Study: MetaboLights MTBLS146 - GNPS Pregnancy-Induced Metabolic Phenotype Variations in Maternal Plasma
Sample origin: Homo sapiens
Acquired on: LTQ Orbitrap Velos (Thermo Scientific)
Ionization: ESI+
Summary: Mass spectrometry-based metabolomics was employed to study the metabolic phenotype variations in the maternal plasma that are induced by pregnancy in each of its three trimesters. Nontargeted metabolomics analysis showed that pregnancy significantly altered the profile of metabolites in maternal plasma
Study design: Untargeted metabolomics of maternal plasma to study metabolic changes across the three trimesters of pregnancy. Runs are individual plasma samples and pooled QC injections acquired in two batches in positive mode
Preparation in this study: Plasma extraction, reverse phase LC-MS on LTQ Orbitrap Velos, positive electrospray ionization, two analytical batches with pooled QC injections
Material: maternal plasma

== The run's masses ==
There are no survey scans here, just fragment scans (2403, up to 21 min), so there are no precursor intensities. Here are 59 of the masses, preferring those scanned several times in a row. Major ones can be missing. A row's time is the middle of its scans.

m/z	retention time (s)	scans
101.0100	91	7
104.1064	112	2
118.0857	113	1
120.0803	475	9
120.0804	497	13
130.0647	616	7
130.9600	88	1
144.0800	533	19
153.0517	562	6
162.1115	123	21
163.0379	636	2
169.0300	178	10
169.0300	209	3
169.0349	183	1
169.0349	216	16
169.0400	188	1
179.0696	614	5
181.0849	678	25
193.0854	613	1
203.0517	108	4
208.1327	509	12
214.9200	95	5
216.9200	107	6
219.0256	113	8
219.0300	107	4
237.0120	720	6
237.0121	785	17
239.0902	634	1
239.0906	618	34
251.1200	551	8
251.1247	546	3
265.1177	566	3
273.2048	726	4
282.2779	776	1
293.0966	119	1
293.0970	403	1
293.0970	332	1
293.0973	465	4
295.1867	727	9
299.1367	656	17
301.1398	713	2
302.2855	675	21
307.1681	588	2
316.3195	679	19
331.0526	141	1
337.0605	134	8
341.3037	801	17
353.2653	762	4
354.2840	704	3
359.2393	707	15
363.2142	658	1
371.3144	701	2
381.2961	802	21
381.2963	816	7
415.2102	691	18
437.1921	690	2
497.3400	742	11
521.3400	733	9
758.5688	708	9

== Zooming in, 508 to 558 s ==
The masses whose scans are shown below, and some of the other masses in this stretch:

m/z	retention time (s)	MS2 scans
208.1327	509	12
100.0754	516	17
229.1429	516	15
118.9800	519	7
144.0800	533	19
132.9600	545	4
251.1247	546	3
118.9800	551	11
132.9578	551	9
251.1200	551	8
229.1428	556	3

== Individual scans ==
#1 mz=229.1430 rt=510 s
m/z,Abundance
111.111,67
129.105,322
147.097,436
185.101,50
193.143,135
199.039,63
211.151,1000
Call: Ion formula probably C12H21O4+. This scan alone may not settle the call. Some main peaks are unassigned, so the spectrum may be mixed.

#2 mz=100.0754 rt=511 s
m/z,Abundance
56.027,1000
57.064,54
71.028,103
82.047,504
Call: Ion formula probably C5H10NO+. Some main peaks are unassigned, so the spectrum may be mixed.

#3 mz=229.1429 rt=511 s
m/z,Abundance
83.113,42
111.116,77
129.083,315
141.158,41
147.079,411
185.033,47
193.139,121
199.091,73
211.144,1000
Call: Ion formula probably C12H21O4+. This scan alone may not settle the call. Some main peaks are unassigned, so the spectrum may be mixed.

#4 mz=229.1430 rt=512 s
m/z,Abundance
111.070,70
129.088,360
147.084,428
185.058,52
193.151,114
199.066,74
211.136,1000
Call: Ion formula probably C12H21O4+.

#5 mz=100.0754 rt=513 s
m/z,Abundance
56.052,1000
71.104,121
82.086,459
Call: Ion formula probably C5H10NO+. Some main peaks are unassigned, so the spectrum may be mixed.

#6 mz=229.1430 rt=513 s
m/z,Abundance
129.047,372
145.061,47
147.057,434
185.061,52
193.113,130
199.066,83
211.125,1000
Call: Ion formula probably C12H21O4+. This scan alone may not settle the call. Some main peaks are unassigned, so the spectrum may be mixed.

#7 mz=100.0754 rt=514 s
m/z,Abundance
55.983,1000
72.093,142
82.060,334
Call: Ion formula probably C5H10NO+. This scan alone may not settle the call. Some main peaks are unassigned, so the spectrum may be mixed.

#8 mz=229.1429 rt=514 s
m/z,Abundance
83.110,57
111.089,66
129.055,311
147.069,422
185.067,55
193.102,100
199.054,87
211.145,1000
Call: Ion formula probably C12H21O4+. This scan alone may not settle the call. Some main peaks are unassigned, so the spectrum may be mixed.

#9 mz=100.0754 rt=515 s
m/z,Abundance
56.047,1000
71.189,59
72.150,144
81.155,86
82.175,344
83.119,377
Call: Ion formula probably C5H10NO+. Some main peaks are unassigned, so the spectrum may be mixed.

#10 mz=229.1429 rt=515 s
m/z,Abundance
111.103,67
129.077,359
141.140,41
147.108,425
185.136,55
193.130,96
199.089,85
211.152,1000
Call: Composition C12H21O4+; not identified further. This scan alone may not settle the call. Some main peaks are unassigned, so the spectrum may be mixed.

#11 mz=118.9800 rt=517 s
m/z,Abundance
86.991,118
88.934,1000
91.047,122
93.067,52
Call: Reads as inorganic or metal-containing ion. This scan alone may not settle the call. Estimated probability 0.78.

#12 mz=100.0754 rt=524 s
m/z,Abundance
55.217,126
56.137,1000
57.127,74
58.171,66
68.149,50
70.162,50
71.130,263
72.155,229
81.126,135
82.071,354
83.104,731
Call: Composition C5H10NO+; not identified further. This scan alone may not settle the call. Some main peaks are unassigned, so the spectrum may be mixed.

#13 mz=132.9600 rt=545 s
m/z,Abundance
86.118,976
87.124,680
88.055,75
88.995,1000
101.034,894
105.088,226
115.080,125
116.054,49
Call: Reads as inorganic or metal-containing ion. This scan alone may not settle the call. Estimated probability 0.78.

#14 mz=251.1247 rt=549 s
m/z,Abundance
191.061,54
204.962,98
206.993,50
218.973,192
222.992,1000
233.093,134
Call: Ion formula probably C12H20NaO4+. This ion alone may not settle the call. Some main peaks are unassigned, so the spectrum may be mixed.

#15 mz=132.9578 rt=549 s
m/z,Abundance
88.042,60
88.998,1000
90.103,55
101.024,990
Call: Reads as inorganic or metal-containing ion. This scan alone may not settle the call. Estimated probability 0.71.

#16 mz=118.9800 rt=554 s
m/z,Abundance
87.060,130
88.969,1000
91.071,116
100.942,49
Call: Reads as inorganic or metal-containing ion. This scan alone may not settle the call. Estimated probability 0.78.

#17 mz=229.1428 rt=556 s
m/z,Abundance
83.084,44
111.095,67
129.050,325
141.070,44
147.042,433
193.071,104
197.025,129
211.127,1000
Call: Ion formula probably C12H21O4+. This scan alone may not settle the call. Some main peaks are unassigned, so the spectrum may be mixed.

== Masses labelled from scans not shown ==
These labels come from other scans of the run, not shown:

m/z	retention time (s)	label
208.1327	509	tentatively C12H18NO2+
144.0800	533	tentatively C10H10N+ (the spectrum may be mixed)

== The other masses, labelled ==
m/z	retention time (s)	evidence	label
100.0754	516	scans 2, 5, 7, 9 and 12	tentatively C5H10NO+ (the spectrum may be mixed)
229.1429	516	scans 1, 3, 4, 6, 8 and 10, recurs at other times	tentatively C12H21O4+ (the spectrum may be mixed) (perhaps background, or a peak's tail)
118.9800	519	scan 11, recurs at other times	probably an inorganic or metal-containing ion (perhaps background, or a peak's tail)
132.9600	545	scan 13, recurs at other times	probably an inorganic or metal-containing ion (perhaps background, or a peak's tail)
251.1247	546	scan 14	tentatively C12H20NaO4+ (the spectrum may be mixed)
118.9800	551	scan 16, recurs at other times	probably an inorganic or metal-containing ion (perhaps background, or a peak's tail)
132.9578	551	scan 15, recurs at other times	probably an inorganic or metal-containing ion (perhaps background, or a peak's tail)
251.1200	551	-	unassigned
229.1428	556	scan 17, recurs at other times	tentatively C12H21O4+ (the spectrum may be mixed) (perhaps background, or a peak's tail)